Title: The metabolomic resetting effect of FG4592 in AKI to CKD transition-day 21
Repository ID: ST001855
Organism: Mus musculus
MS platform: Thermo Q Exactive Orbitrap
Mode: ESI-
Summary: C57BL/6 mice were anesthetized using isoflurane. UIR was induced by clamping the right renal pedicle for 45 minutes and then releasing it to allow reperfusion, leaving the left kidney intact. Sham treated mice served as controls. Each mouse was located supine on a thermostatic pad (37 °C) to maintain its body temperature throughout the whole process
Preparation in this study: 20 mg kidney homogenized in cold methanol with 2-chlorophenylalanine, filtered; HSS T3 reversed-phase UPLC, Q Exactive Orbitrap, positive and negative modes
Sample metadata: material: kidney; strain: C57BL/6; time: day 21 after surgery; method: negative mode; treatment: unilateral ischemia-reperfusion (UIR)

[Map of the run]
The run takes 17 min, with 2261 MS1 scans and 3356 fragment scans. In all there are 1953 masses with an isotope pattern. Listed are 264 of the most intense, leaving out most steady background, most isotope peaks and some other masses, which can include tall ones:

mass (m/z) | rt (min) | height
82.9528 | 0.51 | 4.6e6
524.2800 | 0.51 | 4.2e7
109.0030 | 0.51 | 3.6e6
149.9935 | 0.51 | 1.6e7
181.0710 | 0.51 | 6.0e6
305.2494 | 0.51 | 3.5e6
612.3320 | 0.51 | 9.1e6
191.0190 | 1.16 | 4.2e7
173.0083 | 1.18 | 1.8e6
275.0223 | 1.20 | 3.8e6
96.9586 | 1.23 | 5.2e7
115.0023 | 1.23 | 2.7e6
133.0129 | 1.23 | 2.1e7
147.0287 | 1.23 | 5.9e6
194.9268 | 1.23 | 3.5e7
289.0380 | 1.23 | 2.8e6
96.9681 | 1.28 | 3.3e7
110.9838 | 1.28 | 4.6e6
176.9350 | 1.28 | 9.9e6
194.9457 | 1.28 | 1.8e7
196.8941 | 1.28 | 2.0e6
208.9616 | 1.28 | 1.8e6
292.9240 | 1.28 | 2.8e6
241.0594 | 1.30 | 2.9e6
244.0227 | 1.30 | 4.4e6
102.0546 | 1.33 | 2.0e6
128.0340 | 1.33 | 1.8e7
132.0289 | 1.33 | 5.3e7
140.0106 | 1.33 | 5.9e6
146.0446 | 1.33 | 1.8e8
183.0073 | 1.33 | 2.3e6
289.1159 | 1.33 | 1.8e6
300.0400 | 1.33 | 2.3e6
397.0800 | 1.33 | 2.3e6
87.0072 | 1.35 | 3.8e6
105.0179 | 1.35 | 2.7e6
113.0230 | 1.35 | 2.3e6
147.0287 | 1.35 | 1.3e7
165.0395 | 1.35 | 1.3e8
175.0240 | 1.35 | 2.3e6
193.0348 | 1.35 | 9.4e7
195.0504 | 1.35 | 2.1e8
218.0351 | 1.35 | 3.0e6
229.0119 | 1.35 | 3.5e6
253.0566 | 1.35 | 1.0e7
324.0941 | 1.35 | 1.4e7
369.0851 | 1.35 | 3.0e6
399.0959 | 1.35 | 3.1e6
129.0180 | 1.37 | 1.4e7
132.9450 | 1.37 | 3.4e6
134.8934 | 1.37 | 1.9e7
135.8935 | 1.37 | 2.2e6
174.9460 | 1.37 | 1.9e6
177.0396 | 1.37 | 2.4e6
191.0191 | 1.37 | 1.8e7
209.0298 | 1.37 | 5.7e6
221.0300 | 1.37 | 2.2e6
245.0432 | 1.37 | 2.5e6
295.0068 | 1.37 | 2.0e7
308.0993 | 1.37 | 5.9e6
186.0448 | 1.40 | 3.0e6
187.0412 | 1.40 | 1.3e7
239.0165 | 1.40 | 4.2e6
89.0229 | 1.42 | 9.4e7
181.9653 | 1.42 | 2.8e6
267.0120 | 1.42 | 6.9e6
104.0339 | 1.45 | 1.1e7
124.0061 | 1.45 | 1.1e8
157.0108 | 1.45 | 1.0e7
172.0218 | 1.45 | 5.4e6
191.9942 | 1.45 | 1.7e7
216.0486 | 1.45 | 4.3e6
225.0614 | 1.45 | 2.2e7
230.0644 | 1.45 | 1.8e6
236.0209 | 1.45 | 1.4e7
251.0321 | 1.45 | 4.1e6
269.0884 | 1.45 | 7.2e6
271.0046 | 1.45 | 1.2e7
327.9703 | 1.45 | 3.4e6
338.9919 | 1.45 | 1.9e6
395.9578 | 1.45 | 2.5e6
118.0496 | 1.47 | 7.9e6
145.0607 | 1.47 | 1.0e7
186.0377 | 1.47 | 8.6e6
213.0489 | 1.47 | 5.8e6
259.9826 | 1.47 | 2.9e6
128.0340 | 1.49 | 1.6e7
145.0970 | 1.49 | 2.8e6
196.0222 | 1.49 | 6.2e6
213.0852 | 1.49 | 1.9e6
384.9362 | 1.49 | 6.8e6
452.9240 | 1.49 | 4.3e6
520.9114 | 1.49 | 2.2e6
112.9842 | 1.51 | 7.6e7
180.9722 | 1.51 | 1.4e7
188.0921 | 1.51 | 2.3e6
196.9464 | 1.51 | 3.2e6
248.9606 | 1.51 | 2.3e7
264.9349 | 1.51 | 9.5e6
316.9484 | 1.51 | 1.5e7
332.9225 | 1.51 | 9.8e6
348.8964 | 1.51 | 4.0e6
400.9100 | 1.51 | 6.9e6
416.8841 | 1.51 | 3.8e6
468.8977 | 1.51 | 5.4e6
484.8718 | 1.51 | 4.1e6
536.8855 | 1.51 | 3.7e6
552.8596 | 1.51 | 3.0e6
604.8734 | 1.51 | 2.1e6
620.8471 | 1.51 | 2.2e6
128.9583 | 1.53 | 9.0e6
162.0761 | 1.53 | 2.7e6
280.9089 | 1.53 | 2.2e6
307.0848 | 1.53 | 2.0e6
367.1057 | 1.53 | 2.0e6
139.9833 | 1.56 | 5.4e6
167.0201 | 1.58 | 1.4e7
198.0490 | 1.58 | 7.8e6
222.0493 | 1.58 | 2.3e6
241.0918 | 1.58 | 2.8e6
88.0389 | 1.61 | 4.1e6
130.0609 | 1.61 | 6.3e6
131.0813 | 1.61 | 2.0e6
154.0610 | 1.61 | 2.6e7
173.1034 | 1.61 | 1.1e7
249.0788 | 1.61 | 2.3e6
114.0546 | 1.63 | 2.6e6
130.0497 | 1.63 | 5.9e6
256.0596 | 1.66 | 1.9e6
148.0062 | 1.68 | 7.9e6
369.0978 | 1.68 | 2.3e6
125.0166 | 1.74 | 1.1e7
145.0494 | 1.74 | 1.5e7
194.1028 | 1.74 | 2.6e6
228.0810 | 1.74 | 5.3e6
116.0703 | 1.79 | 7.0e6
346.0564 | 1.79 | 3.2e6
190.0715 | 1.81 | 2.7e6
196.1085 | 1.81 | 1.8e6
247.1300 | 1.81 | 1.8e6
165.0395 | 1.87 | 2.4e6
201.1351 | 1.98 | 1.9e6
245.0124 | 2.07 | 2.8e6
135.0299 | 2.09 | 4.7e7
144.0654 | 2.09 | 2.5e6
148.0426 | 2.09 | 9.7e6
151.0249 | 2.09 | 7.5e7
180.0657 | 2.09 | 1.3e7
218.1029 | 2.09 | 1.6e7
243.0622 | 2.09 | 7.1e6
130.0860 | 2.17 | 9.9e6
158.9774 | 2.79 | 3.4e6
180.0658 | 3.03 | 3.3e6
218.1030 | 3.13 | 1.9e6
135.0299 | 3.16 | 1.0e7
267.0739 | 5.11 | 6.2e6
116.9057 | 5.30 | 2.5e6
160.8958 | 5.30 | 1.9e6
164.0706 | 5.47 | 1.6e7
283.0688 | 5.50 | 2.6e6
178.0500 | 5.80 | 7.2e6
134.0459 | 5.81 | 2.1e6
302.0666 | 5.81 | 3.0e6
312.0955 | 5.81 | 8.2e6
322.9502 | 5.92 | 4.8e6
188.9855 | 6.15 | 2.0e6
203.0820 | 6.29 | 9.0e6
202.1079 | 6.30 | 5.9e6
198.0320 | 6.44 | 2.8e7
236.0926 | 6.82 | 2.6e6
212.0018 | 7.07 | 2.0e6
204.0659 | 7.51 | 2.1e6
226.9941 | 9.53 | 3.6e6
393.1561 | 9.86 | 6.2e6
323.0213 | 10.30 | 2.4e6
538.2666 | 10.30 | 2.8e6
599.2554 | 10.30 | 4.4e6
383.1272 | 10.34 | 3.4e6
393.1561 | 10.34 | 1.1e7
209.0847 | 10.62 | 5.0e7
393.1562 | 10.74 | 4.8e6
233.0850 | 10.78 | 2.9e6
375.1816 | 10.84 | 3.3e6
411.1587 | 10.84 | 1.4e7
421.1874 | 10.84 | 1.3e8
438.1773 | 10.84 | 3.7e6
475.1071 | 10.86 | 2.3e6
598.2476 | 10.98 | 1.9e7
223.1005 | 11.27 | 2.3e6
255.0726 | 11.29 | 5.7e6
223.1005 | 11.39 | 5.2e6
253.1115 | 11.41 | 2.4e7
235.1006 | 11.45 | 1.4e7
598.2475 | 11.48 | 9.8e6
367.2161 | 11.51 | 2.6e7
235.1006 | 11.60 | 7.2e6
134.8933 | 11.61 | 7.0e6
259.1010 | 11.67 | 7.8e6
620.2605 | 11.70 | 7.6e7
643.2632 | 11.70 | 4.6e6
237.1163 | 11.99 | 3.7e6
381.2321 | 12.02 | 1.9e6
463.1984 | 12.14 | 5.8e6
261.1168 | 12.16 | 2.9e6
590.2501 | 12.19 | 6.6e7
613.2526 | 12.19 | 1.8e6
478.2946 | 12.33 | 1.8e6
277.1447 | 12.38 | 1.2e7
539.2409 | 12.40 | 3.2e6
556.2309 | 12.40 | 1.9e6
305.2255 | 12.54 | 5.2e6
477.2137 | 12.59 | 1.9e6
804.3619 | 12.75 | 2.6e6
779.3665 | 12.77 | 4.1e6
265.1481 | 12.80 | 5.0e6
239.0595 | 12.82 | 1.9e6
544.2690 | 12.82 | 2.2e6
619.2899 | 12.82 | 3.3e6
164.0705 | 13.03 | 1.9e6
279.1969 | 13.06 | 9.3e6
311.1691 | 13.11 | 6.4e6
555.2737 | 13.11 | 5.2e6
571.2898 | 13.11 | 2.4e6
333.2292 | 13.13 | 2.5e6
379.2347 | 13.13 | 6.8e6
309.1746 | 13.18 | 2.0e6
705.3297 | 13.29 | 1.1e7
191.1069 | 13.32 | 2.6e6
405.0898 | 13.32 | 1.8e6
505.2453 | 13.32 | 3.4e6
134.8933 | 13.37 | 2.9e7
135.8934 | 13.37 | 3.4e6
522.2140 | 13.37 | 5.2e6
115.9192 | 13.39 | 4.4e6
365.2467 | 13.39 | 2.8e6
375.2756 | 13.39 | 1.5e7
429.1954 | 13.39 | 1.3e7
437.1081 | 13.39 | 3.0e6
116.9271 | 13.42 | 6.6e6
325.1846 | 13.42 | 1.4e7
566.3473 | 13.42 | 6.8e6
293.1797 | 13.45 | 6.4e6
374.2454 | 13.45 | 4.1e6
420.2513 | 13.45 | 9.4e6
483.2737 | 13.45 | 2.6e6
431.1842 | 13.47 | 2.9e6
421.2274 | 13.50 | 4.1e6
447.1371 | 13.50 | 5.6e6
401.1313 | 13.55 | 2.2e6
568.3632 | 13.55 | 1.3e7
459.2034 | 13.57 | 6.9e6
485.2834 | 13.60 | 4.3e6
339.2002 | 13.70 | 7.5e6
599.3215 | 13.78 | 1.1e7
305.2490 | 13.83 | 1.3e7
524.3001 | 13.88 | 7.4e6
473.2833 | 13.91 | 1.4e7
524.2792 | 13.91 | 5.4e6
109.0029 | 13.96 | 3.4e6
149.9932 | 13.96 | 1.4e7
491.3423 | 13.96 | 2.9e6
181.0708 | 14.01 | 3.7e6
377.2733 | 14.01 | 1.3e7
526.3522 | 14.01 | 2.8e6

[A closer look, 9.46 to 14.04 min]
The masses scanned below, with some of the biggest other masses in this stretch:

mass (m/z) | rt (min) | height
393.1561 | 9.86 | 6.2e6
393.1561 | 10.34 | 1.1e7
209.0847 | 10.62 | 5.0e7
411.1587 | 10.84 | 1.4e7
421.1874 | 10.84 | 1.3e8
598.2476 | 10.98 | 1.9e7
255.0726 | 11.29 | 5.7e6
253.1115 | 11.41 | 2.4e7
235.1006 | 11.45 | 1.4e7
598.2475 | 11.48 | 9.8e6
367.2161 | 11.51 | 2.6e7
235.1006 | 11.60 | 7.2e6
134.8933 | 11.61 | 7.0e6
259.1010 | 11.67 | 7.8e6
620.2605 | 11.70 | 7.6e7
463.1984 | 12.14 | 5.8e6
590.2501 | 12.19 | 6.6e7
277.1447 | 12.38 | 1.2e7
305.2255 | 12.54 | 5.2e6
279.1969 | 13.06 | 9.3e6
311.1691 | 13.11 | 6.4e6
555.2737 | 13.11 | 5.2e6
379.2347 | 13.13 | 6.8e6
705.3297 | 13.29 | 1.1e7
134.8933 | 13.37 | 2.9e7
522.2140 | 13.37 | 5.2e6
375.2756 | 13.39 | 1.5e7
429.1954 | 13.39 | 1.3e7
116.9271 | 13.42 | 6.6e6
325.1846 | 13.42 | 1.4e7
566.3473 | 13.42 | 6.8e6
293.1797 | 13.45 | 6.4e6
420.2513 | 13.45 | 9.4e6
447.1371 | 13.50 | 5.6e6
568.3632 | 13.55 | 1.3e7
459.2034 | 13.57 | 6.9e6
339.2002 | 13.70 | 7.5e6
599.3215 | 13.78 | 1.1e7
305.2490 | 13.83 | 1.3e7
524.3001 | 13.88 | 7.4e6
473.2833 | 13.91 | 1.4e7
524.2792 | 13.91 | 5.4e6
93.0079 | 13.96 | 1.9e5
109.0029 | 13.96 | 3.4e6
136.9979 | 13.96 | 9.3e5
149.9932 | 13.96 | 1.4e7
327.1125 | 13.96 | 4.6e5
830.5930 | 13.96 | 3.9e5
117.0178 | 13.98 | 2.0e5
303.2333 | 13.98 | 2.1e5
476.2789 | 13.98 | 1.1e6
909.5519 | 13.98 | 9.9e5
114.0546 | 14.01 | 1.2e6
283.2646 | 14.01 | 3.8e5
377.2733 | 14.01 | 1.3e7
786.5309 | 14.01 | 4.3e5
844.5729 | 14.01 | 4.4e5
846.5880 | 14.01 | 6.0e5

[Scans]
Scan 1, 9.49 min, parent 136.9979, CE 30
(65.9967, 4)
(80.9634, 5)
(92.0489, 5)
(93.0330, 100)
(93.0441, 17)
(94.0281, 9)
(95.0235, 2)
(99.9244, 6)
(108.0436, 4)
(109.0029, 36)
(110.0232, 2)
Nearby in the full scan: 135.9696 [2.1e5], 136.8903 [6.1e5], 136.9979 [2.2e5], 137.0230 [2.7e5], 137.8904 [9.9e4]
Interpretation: Ion formula probably C5HN2O3-. This ion alone may not settle the call. The spectrum may be mixed.

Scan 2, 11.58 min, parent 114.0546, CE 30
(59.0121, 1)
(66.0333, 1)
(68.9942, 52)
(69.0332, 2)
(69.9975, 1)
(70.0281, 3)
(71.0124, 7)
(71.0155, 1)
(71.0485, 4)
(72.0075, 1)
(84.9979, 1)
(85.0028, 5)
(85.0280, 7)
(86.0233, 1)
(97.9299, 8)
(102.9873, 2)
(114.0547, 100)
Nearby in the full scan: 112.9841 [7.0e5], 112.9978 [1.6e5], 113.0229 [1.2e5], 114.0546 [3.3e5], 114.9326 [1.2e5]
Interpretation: Ion C5H8NO2-, likely [M-H]- of C5H9NO2; structure open.

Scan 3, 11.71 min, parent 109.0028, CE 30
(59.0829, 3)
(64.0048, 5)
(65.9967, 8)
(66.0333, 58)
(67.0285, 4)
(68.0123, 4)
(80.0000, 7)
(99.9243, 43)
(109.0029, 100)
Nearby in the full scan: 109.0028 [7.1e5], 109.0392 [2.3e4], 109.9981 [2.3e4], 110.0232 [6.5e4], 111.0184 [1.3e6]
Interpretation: Ion formula probably C4HN2O2-. Possibly formed in the source.

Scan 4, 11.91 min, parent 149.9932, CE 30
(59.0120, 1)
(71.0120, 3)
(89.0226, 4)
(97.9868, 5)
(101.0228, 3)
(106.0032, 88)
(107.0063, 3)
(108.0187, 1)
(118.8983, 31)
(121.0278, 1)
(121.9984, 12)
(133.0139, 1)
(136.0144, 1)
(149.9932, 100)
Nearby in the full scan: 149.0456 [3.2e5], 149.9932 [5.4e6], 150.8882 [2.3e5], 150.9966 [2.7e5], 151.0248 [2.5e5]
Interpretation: Ion C5N3O3-, likely [M-H]- of C5HN3O3; structure open. Estimated probability 0.86.
Possible structures for C5HN3O3 [M-H]- (probability):
[1,3]oxazolo[5,4-d]pyrimidine-2,5-dione, O=C1N=CC2=NC(=O)OC2=N1: 0.06
[1,2]oxazolo[3,4-d]pyridazine-3,7-dione, O=C1N=NC=C2C(=O)ON=C12: 0.05
none of these: 0.89
Peaks:
106.0032 C4N3O- loss of CO2
121.9984 C4N3O2- loss of CO
149.9932 C5N3O3- (precursor)

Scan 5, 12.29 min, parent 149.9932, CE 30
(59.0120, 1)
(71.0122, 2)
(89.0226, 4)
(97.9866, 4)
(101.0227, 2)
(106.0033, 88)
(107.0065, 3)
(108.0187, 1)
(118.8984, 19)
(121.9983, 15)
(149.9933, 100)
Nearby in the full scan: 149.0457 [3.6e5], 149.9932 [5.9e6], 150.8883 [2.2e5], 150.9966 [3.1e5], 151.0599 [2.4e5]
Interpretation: Ion C5N3O3-, likely [M-H]- of C5HN3O3; structure open. Estimated probability 0.86.
Possible structures for C5HN3O3 [M-H]- (probability):
[1,3]oxazolo[5,4-d]pyrimidine-2,5-dione, O=C1N=CC2=NC(=O)OC2=N1: 0.06
[1,2]oxazolo[3,4-d]pyridazine-3,7-dione, O=C1N=NC=C2C(=O)ON=C12: 0.05
none of these: 0.89
Peaks:
106.0033 C4N3O- loss of CO2
121.9983 C4N3O2- loss of CO
149.9933 C5N3O3- (precursor)

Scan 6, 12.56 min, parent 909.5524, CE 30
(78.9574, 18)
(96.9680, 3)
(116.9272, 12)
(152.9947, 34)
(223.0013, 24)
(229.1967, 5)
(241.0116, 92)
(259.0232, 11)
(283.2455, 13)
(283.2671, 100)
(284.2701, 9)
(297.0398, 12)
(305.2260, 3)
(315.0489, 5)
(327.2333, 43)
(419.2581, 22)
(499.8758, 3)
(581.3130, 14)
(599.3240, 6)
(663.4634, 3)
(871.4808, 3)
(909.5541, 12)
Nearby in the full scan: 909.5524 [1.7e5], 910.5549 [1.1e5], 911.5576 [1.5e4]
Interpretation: Tentatively the lipid PI 40:6 (C49H83O13P, [M-H]-). Estimated probability 0.55.
Peaks:
78.9574 O3P-
152.9947 C3H6O5P-
229.1967 C17H25-
259.0232 C13H7O6-
297.0398 C16H9O6-
327.2333 C22H31O2-

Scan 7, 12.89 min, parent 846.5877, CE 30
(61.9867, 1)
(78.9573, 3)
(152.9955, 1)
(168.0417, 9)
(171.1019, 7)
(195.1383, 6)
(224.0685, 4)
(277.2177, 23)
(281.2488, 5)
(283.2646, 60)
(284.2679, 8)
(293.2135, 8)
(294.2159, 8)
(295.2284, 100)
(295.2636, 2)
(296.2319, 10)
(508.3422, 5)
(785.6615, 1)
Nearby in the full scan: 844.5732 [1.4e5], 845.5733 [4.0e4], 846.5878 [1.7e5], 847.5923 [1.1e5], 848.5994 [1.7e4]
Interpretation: Ion C45H85NO11P-, likely [M+HCOO]- of C44H84NO9P; structure open. Estimated probability 0.89.
Peaks:
168.0417 C4H11NO4P-
171.1019 C9H15O3-
195.1383 C12H19O2-
277.2177 C18H29O2-
281.2488 C18H33O2-
283.2646 C18H35O2-
294.2159 C14H33NO3P-

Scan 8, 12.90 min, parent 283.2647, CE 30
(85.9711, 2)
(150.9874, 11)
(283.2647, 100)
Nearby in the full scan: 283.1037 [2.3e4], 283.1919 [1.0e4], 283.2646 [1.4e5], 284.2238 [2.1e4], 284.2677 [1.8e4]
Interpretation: Elutes with scan 7, whose fragments include this mass, so it may be a piece broken off in the ion source. Going by this scan only: The ion is C18H35O2-. Possibly formed in the source.

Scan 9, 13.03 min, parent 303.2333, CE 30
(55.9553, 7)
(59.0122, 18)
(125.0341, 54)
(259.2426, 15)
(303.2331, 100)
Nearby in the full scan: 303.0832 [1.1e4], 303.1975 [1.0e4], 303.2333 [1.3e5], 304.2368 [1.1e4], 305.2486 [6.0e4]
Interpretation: The ion is C20H31O2-. Possibly formed in the source.

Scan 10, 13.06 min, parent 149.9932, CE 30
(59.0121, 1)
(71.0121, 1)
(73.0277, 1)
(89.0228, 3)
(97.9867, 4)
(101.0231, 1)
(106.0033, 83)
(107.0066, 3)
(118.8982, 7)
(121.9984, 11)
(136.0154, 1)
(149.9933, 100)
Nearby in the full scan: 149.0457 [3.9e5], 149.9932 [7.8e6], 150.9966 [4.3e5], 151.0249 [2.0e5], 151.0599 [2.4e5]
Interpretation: Ion C5N3O3-, likely [M-H]- of C5HN3O3; structure open. Estimated probability 0.86.
Possible structures for C5HN3O3 [M-H]- (probability):
[1,3]oxazolo[5,4-d]pyrimidine-2,5-dione, O=C1N=CC2=NC(=O)OC2=N1: 0.06
[1,2]oxazolo[3,4-d]pyridazine-3,7-dione, O=C1N=NC=C2C(=O)ON=C12: 0.05
none of these: 0.89
Peaks:
106.0033 C4N3O- loss of CO2
121.9984 C4N3O2- loss of CO
149.9933 C5N3O3- (precursor)

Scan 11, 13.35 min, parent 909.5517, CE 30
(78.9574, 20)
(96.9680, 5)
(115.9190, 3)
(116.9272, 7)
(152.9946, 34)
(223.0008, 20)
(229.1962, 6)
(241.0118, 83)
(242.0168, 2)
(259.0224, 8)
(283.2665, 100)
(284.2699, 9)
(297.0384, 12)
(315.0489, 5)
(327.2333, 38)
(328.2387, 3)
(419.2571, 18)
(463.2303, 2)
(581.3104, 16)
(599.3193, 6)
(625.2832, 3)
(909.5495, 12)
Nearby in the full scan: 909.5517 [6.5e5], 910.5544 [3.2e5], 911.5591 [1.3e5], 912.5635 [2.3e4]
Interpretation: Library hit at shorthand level: PI 40:6 | C49H83O13P | [M-H]-. Sum composition; the individual chains are not resolved.
Peaks:
78.9574 O3P-
152.9946 C3H6O5P-
229.1962 C17H25-
327.2333 C22H31O2-
909.5495 C49H82O13P- (precursor)

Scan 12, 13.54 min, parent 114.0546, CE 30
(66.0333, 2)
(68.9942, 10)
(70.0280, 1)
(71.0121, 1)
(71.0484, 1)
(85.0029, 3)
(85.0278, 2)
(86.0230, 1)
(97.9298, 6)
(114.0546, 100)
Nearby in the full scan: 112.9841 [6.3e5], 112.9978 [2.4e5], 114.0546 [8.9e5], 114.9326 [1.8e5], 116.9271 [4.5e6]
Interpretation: The ion is C5H8NO2-.

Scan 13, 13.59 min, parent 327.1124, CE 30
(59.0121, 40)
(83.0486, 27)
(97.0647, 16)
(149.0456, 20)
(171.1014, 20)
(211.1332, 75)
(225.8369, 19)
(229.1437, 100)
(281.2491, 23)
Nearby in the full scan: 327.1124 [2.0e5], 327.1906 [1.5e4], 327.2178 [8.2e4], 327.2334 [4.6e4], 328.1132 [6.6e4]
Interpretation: By mass alone: 59.0121 C2H3O2-.

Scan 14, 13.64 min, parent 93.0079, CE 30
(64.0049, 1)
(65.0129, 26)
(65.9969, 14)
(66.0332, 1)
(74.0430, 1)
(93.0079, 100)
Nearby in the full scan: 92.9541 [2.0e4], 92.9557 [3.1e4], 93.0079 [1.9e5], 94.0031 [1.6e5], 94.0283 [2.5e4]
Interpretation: Ion formula probably C4HN2O-. This spectrum alone may not be enough to confirm it. Estimated probability 0.58.
Possible structures for C4H2N2O [M-H]- (probability):
2-(hydroxymethylidene)propanedinitrile, N#CC(C#N)=CO: 0.28
none of these: 0.72
Peaks:
65.0129 C3HN2- loss of CO
65.9969 C3NO- loss of HCN
93.0079 C4HN2O- (precursor)

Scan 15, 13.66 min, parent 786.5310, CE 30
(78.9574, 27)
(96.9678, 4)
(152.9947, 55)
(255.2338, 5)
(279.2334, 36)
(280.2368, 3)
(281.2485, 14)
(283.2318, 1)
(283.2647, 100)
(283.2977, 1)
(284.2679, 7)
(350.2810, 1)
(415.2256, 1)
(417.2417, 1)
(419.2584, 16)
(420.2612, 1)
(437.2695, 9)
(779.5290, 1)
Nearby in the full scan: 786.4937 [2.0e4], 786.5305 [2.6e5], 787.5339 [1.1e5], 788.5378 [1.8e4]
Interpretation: Ion C42H77NO10P-, likely [M-H]- of C42H78NO10P; structure open. Estimated probability 0.97. Likely class: Glycerophospholipids.
Peaks:
78.9574 O3P-
96.9678 H2O4P-
152.9947 C3H6O5P-
279.2334 C18H31O2-
281.2485 C18H33O2-
283.2647 C18H35O2-

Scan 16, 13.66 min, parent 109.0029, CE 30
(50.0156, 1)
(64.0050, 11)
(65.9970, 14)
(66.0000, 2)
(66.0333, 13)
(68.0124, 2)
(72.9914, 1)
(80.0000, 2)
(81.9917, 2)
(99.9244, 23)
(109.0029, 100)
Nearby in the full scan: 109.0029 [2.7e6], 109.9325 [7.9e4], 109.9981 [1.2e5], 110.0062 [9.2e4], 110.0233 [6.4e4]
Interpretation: Neutral losses: HNCO to 65.9970.

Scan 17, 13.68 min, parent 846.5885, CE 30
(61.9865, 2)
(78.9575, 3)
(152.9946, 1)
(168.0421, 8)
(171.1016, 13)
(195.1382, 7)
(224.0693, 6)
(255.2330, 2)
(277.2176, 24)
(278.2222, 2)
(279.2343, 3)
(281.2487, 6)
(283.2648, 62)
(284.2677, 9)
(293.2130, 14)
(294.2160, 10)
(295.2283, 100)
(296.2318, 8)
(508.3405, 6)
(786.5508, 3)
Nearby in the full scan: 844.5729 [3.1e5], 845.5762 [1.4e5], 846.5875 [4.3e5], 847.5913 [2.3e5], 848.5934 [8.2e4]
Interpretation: Ion C45H85NO11P-, likely [M+HCOO]- of C44H84NO9P; structure open. Estimated probability 0.90.
Peaks:
171.1016 C9H15O3-
195.1382 C12H19O2-
277.2176 C18H29O2-
281.2487 C18H33O2-
283.2648 C18H35O2-
294.2160 C14H33NO3P-

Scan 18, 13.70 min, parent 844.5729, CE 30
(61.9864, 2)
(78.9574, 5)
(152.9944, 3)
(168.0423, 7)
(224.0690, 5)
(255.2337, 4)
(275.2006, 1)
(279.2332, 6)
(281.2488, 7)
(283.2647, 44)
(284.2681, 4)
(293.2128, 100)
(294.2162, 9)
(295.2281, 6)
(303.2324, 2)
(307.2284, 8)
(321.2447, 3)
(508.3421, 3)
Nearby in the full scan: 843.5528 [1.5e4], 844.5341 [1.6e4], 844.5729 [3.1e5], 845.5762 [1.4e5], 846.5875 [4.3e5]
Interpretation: Ion C45H83NO11P-, likely [M+HCOO]- of C44H82NO9P; structure open. Estimated probability 0.82.
Peaks:
78.9574 O3P-
279.2332 C18H31O2-
281.2488 C18H33O2-
283.2647 C18H35O2-

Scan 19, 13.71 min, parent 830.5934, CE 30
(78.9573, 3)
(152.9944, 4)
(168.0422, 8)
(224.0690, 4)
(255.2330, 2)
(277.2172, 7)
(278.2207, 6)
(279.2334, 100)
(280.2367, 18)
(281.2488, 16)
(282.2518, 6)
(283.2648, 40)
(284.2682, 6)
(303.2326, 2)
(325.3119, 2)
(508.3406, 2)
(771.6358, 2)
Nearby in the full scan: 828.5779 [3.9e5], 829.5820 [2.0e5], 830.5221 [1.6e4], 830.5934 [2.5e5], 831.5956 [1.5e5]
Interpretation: The ion is C45H85NO10P-. Estimated probability 0.98.
Peaks:
277.2172 C18H29O2-
279.2334 C18H31O2-
281.2488 C18H33O2-
283.2648 C18H35O2-

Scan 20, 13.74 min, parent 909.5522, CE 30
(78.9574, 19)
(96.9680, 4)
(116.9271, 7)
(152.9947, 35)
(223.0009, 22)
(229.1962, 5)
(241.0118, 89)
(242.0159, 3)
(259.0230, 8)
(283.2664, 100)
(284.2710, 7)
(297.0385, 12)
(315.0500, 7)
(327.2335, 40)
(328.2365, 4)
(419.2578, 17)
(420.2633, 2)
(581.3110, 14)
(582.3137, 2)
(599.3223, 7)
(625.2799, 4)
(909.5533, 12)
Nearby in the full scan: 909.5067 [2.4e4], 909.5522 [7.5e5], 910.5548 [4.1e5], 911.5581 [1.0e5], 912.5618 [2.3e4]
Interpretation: Tentatively the lipid PI 40:6 (C49H83O13P, [M-H]-). Estimated probability 0.56.
Peaks:
78.9574 O3P-
96.9680 H2O4P-
152.9947 C3H6O5P-
229.1962 C17H25-
315.0500 C16H11O7-
327.2335 C22H31O2-
599.3223 C34H47O9-

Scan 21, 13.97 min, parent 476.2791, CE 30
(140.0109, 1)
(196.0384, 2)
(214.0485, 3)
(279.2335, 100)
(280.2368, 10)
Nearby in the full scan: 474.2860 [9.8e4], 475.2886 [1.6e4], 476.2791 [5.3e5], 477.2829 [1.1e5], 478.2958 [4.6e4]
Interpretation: LPE 18:2, C23H44NO7P, [M-H]-; lysophosphatidylethanolamine by its class-specific fragments.
Peaks:
279.2335 C18H31O2- loss of C5H12NO5P

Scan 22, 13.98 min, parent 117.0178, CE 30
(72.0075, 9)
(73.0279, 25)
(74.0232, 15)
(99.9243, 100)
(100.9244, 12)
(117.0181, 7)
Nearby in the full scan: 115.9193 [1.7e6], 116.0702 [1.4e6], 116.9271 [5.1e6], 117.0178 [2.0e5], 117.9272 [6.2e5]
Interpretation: By mass alone: 73.0279 C3H5O2-, 72.0075 C2H2NO2-. The spectrum may be mixed.

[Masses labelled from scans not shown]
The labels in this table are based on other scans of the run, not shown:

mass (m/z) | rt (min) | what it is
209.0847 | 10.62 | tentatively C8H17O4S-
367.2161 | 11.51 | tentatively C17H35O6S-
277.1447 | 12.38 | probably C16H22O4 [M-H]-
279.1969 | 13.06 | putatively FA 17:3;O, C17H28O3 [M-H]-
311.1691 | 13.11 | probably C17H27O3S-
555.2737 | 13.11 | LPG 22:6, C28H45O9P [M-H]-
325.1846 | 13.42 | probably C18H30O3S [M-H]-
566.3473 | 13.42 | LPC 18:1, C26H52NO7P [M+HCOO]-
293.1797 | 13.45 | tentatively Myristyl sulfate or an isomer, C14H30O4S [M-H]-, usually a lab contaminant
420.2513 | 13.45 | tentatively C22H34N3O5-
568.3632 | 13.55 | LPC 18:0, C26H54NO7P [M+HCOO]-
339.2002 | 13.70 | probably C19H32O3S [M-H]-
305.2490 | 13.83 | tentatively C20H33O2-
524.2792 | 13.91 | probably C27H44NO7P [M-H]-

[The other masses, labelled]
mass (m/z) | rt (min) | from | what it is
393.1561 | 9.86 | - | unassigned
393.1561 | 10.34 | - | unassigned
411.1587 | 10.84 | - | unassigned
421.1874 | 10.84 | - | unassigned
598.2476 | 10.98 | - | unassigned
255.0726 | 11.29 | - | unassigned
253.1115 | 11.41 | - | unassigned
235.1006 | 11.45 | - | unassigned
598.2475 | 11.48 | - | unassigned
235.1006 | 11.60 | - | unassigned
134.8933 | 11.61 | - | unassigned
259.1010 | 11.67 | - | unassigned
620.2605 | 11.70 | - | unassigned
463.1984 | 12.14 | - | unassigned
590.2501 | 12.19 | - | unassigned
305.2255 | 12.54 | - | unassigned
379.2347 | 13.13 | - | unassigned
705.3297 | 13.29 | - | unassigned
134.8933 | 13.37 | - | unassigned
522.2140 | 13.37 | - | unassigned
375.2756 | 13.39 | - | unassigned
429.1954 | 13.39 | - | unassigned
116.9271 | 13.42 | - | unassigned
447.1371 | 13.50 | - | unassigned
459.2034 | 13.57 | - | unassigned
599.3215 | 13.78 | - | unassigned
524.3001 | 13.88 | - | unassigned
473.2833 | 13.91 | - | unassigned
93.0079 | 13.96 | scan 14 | tentatively C4HN2O-
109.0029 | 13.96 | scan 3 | tentatively C4HN2O2-
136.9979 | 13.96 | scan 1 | tentatively C5HN2O3- (the spectrum may be mixed)
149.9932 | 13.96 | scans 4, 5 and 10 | probably C5HN3O3 [M-H]-
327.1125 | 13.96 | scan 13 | unassigned
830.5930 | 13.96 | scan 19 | C45H85NO10P-
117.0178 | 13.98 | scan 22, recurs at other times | unassigned (perhaps background, or a peak's tail)
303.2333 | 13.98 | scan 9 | probably C20H31O2-
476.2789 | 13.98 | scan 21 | LPE 18:2, C23H44NO7P [M-H]-
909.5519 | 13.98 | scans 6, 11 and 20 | putatively PI 40:6, C49H83O13P [M-H]-
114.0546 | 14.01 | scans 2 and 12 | probably C5H9NO2 [M-H]-
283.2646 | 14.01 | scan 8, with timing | C18H35O2-, probably an in-source fragment of the molecule that gives 846.5880 (C44H84NO9P)
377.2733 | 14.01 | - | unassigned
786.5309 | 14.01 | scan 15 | probably C42H78NO10P [M-H]-
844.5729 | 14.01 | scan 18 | probably C44H82NO9P [M+HCOO]-
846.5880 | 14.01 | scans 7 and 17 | probably C44H84NO9P [M+HCOO]-

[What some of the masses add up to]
- At 14.01 min, 2 masses probably come from one molecule, C44H84NO9P: 846.5880 [M+HCOO]- and 283.2646 fragment.